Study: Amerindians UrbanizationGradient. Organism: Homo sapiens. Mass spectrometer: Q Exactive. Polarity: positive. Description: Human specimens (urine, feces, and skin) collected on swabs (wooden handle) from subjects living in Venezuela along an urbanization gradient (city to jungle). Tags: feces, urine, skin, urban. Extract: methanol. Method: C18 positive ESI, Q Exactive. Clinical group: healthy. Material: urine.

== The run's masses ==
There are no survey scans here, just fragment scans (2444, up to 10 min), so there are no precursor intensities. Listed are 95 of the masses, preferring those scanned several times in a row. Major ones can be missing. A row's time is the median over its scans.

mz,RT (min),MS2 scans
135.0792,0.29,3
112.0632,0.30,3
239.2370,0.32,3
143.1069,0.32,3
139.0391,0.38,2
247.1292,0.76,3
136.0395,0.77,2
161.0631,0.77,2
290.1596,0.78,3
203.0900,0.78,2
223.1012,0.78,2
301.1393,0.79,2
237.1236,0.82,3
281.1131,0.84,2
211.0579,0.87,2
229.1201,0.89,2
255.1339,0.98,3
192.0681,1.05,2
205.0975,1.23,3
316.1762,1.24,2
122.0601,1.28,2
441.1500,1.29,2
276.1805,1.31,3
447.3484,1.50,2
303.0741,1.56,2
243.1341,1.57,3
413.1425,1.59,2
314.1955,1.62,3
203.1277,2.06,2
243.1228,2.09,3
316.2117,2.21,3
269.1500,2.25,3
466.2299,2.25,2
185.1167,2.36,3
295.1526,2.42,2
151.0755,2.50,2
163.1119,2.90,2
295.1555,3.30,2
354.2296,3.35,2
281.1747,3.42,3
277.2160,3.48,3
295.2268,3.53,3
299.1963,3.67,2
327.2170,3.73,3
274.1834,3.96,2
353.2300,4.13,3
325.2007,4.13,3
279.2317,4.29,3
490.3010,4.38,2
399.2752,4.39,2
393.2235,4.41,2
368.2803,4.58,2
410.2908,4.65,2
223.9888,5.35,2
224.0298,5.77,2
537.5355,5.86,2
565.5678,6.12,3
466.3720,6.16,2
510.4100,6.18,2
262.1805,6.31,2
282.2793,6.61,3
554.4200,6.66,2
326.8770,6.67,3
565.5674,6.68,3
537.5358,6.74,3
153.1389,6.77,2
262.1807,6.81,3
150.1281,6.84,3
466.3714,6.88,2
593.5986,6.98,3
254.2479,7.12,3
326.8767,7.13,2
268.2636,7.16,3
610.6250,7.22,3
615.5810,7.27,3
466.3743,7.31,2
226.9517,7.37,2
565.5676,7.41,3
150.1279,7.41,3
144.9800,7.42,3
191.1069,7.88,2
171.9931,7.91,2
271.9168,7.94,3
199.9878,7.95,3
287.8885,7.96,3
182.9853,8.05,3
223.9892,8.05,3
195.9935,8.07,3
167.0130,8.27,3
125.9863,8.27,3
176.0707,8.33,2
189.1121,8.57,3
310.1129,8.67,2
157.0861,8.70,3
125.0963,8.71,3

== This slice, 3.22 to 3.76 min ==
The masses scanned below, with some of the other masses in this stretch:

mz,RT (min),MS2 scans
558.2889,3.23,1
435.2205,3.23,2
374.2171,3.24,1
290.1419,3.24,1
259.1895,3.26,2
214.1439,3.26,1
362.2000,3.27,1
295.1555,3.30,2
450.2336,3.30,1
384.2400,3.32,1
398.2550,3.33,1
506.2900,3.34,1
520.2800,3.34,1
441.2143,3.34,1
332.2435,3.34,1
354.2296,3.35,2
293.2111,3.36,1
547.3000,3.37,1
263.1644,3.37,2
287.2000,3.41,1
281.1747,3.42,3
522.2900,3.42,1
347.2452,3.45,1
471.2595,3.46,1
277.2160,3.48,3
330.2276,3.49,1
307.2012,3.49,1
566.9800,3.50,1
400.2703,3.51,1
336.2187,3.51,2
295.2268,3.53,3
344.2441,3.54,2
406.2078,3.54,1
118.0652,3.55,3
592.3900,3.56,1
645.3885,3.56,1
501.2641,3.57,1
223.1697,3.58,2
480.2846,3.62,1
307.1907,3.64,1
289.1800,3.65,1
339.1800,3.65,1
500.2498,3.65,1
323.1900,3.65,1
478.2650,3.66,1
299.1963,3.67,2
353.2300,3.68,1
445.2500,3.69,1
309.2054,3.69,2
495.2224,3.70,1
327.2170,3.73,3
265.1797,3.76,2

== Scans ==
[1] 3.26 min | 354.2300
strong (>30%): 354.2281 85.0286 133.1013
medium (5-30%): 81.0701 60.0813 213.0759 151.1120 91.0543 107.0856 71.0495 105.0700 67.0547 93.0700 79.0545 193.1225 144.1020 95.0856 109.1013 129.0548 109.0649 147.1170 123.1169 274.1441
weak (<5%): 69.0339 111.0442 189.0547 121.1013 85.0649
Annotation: Ion C19H32NO5+, likely [M+H]+ of C19H31NO5; structure open. (p = 0.87).
Possible structures for C19H31NO5 [M+H]+ (probability): CCC=CCC1C(=O)CCC1CC(=O)OC(CC(=O)[O-])C[N+](C)(C)C (in silico): 0.13; other: 0.87
Annotated peaks: m/z 354.2281 precursor; m/z 274.1441 C16H20NO3+; m/z 213.0759 C10H13O5+ (C9H19N lost); m/z 193.1225 C12H17O2+ (C7H15NO3 lost); m/z 189.0547 C11H9O3+; m/z 151.1120 C10H15O+; m/z 147.1170 C11H15+; m/z 144.1020 C7H14NO2+; m/z 133.1013 C10H13+; m/z 129.0548 C6H9O3+; m/z 123.1169 C9H15+; m/z 121.1013 C9H13+; m/z 111.0442 C6H7O2+; m/z 109.1013 C8H13+; m/z 109.0649 C7H9O+; m/z 107.0856 C8H11+; m/z 105.0700 C8H9+; m/z 95.0856 C7H11+; m/z 93.0700 C7H9+; m/z 91.0543 C7H7+; m/z 85.0649 C5H9O+; m/z 85.0286 C4H5O2+; m/z 81.0701 C6H9+; m/z 79.0545 C6H7+; m/z 71.0495 C4H7O+; m/z 69.0339 C4H5O+; m/z 67.0547 C5H7+; m/z 60.0813 C3H10N+

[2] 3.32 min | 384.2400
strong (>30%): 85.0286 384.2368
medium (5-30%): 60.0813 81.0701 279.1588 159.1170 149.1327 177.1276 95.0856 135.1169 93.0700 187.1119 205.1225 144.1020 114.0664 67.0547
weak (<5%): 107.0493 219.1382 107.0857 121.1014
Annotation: acylcarnitine; CAR 13:3;O2; C20H33NO6; [M+H]+.
Annotated peaks: m/z 384.2368 precursor; m/z 279.1588 C16H23O4+ (C4H11NO2 lost); m/z 219.1382 C14H19O2+ (C6H15NO4 lost); m/z 205.1225 C13H17O2+ (C7H17NO4 lost); m/z 187.1119 C13H15O+; m/z 177.1276 C12H17O+; m/z 159.1170 C12H15+; m/z 149.1327 C11H17+; m/z 144.1020 C7H14NO2+; m/z 135.1169 C10H15+; m/z 121.1014 C9H13+; m/z 107.0857 C8H11+; m/z 107.0493 C7H7O+; m/z 95.0856 C7H11+; m/z 93.0700 C7H9+; m/z 85.0286 C4H5O2+; m/z 81.0701 C6H9+; m/z 67.0547 C5H7+; m/z 60.0813 C3H10N+

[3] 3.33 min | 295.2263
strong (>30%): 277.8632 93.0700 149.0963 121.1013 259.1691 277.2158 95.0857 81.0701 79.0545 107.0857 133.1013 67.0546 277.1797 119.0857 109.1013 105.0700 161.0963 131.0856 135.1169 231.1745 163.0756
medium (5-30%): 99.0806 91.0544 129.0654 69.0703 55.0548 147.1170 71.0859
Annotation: The ion is C18H31O3+. (p = 0.99).
Annotated peaks: m/z 277.2158 C18H29O2+ (H2O lost); m/z 231.1745 C16H23O+; m/z 161.0963 C11H13O+; m/z 149.0963 C10H13O+ (C8H18O2 lost); m/z 147.1170 C11H15+ (C7H16O3 lost); m/z 135.1169 C10H15+ (C8H16O3 lost); m/z 133.1013 C10H13+ (C8H18O3 lost); m/z 131.0856 C10H11+; m/z 121.1013 C9H13+ (C9H18O3 lost); m/z 119.0857 C9H11+ (C9H20O3 lost); m/z 109.1013 C8H13+ (C10H18O3 lost); m/z 107.0857 C8H11+ (C10H20O3 lost); m/z 105.0700 C8H9+ (C10H22O3 lost); m/z 99.0806 C6H11O+ (C12H20O2 lost); m/z 95.0857 C7H11+; m/z 93.0700 C7H9+; m/z 91.0544 C7H7+; m/z 81.0701 C6H9+; m/z 79.0545 C6H7+; m/z 71.0859 C5H11+; m/z 69.0703 C5H9+; m/z 67.0546 C5H7+; m/z 55.0548 C4H7+

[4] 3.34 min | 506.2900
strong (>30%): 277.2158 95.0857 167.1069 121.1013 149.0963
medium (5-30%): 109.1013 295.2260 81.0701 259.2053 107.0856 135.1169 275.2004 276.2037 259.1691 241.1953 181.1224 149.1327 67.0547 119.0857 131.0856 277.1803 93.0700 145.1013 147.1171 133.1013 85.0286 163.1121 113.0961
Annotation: Candidate ion formulas, none certain: C31H40NO5+ 0.70. Under C31H40NO5+: assigned ions: 295.2260 C18H31O3+, 277.2158 C18H29O2+, 277.1803 C17H25O3+, 275.2004 C18H27O2+, 259.2053 C18H27O+, 259.1691 C17H23O2+, 241.1953 C18H25+, 181.1224 C11H17O2+, 167.1069 C10H15O2+, 163.1121 C11H15O+, 149.1327 C11H17+, 149.0963 C10H13O+, 147.1171 C11H15+, 145.1013 C11H13+, 135.1169 C10H15+, 133.1013 C10H13+, 131.0856 C10H11+, 121.1013 C9H13+, 119.0857 C9H11+, 113.0961 C7H13O+, 109.1013 C8H13+, 107.0856 C8H11+, 95.0857 C7H11+, 93.0700 C7H9+, 85.0286 C4H5O2+, 81.0701 C6H9+, 67.0547 C5H7+.

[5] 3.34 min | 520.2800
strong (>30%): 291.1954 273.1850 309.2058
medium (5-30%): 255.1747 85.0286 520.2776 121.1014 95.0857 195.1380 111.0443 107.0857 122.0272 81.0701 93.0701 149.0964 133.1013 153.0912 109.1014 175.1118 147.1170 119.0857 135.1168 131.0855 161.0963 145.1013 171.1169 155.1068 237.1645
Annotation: Fragments with one fitting formula: 171.1169 C13H15+, 149.0964 C10H13O+, 147.1170 C11H15+, 145.1013 C11H13+, 135.1168 C10H15+, 133.1013 C10H13+, 131.0855 C10H11+, 121.1014 C9H13+, 119.0857 C9H11+, 109.1014 C8H13+, 107.0857 C8H11+, 95.0857 C7H11+, 93.0701 C7H9+, 85.0286 C4H5O2+, 81.0701 C6H9+.

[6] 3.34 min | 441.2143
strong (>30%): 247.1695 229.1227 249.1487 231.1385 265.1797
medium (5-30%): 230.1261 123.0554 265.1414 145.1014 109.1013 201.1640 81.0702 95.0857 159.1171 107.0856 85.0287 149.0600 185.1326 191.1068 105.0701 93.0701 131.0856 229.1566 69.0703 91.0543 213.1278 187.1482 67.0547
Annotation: Ion C22H33O9+, likely [M+H]+ of C22H32O9; structure open. (p = 0.81).
Annotated peaks: m/z 265.1797 C16H25O3+ (C6H8O6 lost); m/z 249.1487 C15H21O3+ (C7H12O6 lost); m/z 247.1695 C16H23O2+ (C6H10O7 lost); m/z 231.1385 C15H19O2+; m/z 229.1227 C15H17O2+; m/z 213.1278 C15H17O+; m/z 201.1640 C15H21+; m/z 191.1068 C12H15O2+; m/z 187.1482 C14H19+; m/z 185.1326 C14H17+; m/z 159.1171 C12H15+; m/z 149.0600 C9H9O2+; m/z 145.1014 C11H13+; m/z 131.0856 C10H11+; m/z 109.1013 C8H13+; m/z 107.0856 C8H11+; m/z 105.0701 C8H9+; m/z 95.0857 C7H11+; m/z 93.0701 C7H9+; m/z 91.0543 C7H7+; m/z 85.0287 C4H5O2+; m/z 81.0702 C6H9+; m/z 69.0703 C5H9+; m/z 67.0547 C5H7+

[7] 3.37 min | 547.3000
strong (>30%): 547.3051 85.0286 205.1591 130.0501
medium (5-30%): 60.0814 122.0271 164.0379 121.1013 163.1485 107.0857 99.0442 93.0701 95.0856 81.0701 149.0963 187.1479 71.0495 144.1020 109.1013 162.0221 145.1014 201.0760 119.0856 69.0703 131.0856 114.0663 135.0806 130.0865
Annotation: Fragments with one fitting formula: 163.1485 C12H19+, 145.1014 C11H13+, 131.0856 C10H11+, 130.0501 C5H8NO3+, 121.1013 C9H13+, 119.0856 C9H11+, 109.1013 C8H13+, 107.0857 C8H11+, 95.0856 C7H11+, 93.0701 C7H9+, 85.0286 C4H5O2+, 81.0701 C6H9+, 71.0495 C4H7O+, 69.0703 C5H9+, 60.0814 C3H10N+. Candidate ion formulas, none certain: C29H43N2O8+ 0.09.

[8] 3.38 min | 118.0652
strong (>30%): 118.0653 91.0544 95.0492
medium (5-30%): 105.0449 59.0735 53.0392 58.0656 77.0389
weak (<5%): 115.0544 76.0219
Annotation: The ion is C8H8N+.

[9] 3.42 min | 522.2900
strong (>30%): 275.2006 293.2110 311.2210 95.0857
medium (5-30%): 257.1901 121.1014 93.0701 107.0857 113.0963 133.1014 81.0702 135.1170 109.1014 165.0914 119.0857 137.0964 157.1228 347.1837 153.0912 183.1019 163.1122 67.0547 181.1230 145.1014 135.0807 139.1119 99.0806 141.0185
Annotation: Ion C24H44NO11+, likely [M+NH4]+ of C24H40O11; structure open. (p = 0.91).
Annotated peaks: m/z 311.2210 C18H31O4+; m/z 293.2110 C18H29O3+; m/z 275.2006 C18H27O2+; m/z 257.1901 C18H25O+; m/z 183.1019 C10H15O3+; m/z 181.1230 C11H17O2+; m/z 165.0914 C10H13O2+; m/z 163.1122 C11H15O+; m/z 157.1228 C9H17O2+; m/z 153.0912 C9H13O2+; m/z 145.1014 C11H13+; m/z 141.0185 C6H5O4+; m/z 139.1119 C9H15O+; m/z 137.0964 C9H13O+; m/z 135.1170 C10H15+; m/z 135.0807 C9H11O+; m/z 133.1014 C10H13+; m/z 121.1014 C9H13+; m/z 119.0857 C9H11+; m/z 113.0963 C7H13O+; m/z 109.1014 C8H13+; m/z 107.0857 C8H11+; m/z 99.0806 C6H11O+; m/z 95.0857 C7H11+; m/z 93.0701 C7H9+; m/z 81.0702 C6H9+; m/z 67.0547 C5H7+

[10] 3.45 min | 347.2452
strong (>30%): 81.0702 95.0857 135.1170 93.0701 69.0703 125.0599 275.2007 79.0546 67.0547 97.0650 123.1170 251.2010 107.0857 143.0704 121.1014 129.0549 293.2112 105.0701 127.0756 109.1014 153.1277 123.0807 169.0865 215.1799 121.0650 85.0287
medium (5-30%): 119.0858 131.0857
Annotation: Ion C18H35O6+, likely [M+H]+ of C18H34O6; structure open. (p = 0.92).
Annotated peaks: m/z 293.2112 C18H29O3+ (3 H2O lost); m/z 275.2007 C18H27O2+; m/z 251.2010 C16H27O2+; m/z 215.1799 C16H23+; m/z 169.0865 C9H13O3+; m/z 153.1277 C10H17O+ (C8H18O5 lost); m/z 143.0704 C7H11O3+; m/z 135.1170 C10H15+; m/z 131.0857 C10H11+; m/z 129.0549 C6H9O3+; m/z 127.0756 C7H11O2+; m/z 125.0599 C7H9O2+; m/z 123.1170 C9H15+; m/z 123.0807 C8H11O+; m/z 121.1014 C9H13+; m/z 121.0650 C8H9O+; m/z 119.0858 C9H11+; m/z 109.1014 C8H13+; m/z 107.0857 C8H11+; m/z 105.0701 C8H9+; m/z 97.0650 C6H9O+; m/z 95.0857 C7H11+; m/z 93.0701 C7H9+; m/z 85.0287 C4H5O2+; m/z 81.0702 C6H9+; m/z 79.0546 C6H7+; m/z 69.0703 C5H9+; m/z 67.0547 C5H7+

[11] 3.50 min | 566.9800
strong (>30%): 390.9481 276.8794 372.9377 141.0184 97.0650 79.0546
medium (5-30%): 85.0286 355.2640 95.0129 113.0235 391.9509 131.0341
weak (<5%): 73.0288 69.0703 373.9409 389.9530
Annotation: Mass differences fit C6H8O6 to 390.9481. Fragments with one fitting formula: 113.0235 C5H5O3+, 95.0129 C5H3O2+, 85.0286 C4H5O2+, 79.0546 C6H7+.

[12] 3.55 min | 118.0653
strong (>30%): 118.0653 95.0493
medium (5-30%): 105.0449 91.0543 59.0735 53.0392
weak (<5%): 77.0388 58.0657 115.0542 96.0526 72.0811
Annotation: The ion is C8H8N+.

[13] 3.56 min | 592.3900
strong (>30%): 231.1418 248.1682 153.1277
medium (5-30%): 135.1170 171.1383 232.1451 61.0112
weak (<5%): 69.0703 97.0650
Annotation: Fragments with one fitting formula: 153.1277 C10H17O+, 135.1170 C10H15+.

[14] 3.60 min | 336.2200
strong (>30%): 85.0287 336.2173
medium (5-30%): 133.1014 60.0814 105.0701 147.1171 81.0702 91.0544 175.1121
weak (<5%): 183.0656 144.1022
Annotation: Ion C19H30NO4+, likely [M+H]+ of C19H29NO4; structure open. (p = 0.73).
Annotated peaks: m/z 336.2173 precursor; m/z 183.0656 C9H11O4+ (C10H19N lost); m/z 175.1121 C12H15O+ (C7H15NO3 lost); m/z 147.1171 C11H15+ (C8H15NO4 lost); m/z 144.1022 C7H14NO2+ (C12H16O2 lost); m/z 133.1014 C10H13+; m/z 105.0701 C8H9+; m/z 91.0544 C7H7+; m/z 85.0287 C4H5O2+; m/z 81.0702 C6H9+; m/z 60.0814 C3H10N+

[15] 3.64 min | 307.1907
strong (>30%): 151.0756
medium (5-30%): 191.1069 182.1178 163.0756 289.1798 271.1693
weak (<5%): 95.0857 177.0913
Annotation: [M+H]+ of C18H26O4; best candidate, uncertain: 5'-Carboxy-gamma-chromanol, Cc1c(O)cc2c(c1C)OC(C)(CCCC(C)C(=O)O)CC2. (p = 0.62).
Possible structures for C18H26O4 [M+H]+ (probability): 5'-Carboxy-gamma-chromanol, Cc1c(O)cc2c(c1C)OC(C)(CCCC(C)C(=O)O)CC2: 0.62; other: 0.38
Annotated peaks: m/z 289.1798 C18H25O3+ (H2O lost); m/z 271.1693 C18H23O2+ (2 H2O lost); m/z 191.1069 C12H15O2+ (C6H12O2 lost); m/z 177.0913 C11H13O2+ (C7H14O2 lost); m/z 163.0756 C10H11O2+ (C8H16O2 lost); m/z 151.0756 C9H11O2+ (C9H16O2 lost); m/z 95.0857 C7H11+

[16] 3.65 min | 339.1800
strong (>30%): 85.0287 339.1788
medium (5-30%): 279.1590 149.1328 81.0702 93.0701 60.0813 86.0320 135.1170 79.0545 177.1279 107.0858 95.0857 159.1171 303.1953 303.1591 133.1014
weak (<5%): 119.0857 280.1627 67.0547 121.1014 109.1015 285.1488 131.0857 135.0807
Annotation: Tentative composition C16H28NaO6+. (p = 0.63).
Annotated peaks: m/z 339.1788 precursor; m/z 279.1590 C16H23O4+; m/z 177.1279 C12H17O+; m/z 159.1171 C12H15+; m/z 149.1328 C11H17+ (C5H11NaO6 lost); m/z 135.1170 C10H15+; m/z 135.0807 C9H11O+; m/z 133.1014 C10H13+; m/z 131.0857 C10H11+; m/z 121.1014 C9H13+; m/z 119.0857 C9H11+; m/z 109.1015 C8H13+; m/z 107.0858 C8H11+; m/z 95.0857 C7H11+; m/z 93.0701 C7H9+; m/z 85.0287 C4H5O2+; m/z 81.0702 C6H9+; m/z 79.0545 C6H7+; m/z 67.0547 C5H7+

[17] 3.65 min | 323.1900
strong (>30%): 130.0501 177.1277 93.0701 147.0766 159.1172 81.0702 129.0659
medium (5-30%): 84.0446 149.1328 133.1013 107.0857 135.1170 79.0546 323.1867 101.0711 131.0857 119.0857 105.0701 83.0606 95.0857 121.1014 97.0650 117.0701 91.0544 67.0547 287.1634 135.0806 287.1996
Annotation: Fragments with one fitting formula: 159.1172 C12H15+, 149.1328 C11H17+, 135.1170 C10H15+, 133.1013 C10H13+, 131.0857 C10H11+, 121.1014 C9H13+, 119.0857 C9H11+, 117.0701 C9H9+, 107.0857 C8H11+, 105.0701 C8H9+, 101.0711 C4H9N2O+, 95.0857 C7H11+, 93.0701 C7H9+, 91.0544 C7H7+, 84.0446 C4H6NO+, 83.0606 C4H7N2+, 81.0702 C6H9+, 79.0546 C6H7+, 67.0547 C5H7+.

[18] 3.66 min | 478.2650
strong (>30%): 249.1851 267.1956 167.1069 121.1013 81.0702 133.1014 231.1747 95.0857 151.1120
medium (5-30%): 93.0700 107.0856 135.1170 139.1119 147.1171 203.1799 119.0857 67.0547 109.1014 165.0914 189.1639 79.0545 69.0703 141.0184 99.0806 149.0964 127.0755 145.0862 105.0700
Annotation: Ion C22H40NO10+, likely [M+NH4]+ of C22H36O10; structure open. A better scan would help confirm this. (p = 0.91).
Annotated peaks: m/z 267.1956 C16H27O3+; m/z 249.1851 C16H25O2+; m/z 231.1747 C16H23O+; m/z 203.1799 C15H23+; m/z 189.1639 C14H21+; m/z 167.1069 C10H15O2+; m/z 165.0914 C10H13O2+; m/z 151.1120 C10H15O+; m/z 149.0964 C10H13O+; m/z 147.1171 C11H15+; m/z 145.0862 C7H13O3+; m/z 141.0184 C6H5O4+; m/z 139.1119 C9H15O+; m/z 135.1170 C10H15+; m/z 133.1014 C10H13+; m/z 127.0755 C7H11O2+; m/z 121.1013 C9H13+; m/z 119.0857 C9H11+; m/z 109.1014 C8H13+; m/z 107.0856 C8H11+; m/z 105.0700 C8H9+; m/z 99.0806 C6H11O+; m/z 95.0857 C7H11+; m/z 93.0700 C7H9+; m/z 81.0702 C6H9+; m/z 79.0545 C6H7+; m/z 69.0703 C5H9+; m/z 67.0547 C5H7+

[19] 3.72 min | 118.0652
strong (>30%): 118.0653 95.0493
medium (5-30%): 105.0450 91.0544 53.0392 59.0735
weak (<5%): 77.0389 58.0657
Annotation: The ion is C8H8N+.

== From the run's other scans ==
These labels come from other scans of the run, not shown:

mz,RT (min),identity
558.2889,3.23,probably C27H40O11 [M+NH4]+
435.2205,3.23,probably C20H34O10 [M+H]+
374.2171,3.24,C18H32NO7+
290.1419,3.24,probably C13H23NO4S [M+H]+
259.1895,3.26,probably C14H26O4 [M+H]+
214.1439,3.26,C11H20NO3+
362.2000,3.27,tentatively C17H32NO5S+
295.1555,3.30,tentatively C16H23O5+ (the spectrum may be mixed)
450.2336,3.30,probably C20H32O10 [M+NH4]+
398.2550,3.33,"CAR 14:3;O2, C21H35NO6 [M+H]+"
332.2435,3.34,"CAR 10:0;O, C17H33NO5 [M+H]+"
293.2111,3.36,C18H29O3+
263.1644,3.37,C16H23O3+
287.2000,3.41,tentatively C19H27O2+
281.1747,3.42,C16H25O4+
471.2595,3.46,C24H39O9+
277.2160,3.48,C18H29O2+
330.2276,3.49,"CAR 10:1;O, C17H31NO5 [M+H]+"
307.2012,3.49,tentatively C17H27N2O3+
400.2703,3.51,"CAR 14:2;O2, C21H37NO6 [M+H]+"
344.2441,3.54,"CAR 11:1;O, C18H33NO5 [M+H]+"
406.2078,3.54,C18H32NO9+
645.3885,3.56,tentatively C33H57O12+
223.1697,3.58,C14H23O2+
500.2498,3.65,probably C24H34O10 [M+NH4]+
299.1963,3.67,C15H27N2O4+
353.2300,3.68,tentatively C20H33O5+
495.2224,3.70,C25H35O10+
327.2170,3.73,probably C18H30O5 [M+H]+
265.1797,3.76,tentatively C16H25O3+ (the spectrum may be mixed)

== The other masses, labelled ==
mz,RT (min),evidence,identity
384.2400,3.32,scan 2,"CAR 13:3;O2, C20H33NO6 [M+H]+"
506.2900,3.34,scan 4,unlabelled
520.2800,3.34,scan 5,unlabelled
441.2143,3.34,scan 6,probably C22H32O9 [M+H]+
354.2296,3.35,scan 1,probably C19H31NO5 [M+H]+
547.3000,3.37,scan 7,unlabelled
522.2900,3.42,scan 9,probably C24H40O11 [M+NH4]+
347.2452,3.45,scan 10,probably C18H34O6 [M+H]+
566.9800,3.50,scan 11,unlabelled
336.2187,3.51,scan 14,probably C19H29NO4 [M+H]+
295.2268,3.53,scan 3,C18H31O3+
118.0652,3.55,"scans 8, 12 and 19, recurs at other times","probably C8H8N+ (perhaps background, or a peak's tail)"
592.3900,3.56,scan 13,unlabelled
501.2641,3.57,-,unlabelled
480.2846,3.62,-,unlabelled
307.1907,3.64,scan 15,"tentatively 5'-Carboxy-gamma-chromanol, C18H26O4 [M+H]+"
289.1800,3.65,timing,probably [M+H-H2O]+ of the molecule that gives 307.1907 (tentatively 5'-Carboxy-gamma-chromanol)
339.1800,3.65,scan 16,tentatively C16H28NaO6+
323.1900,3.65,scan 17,unlabelled
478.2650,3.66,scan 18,probably C22H36O10 [M+NH4]+
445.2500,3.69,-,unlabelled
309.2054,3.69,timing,probably [M+H-H2O]+ of the molecule that gives 327.2170 (C18H30O5)

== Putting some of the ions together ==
- At 3.64 min, 2 masses probably come from one molecule, tentatively 5'-Carboxy-gamma-chromanol (C18H26O4): 307.1907 [M+H]+ and 289.1800 [M+H-H2O]+.
- At 3.73 min, 2 masses probably come from one molecule, C18H30O5: 327.2170 [M+H]+ and 309.2054 [M+H-H2O]+.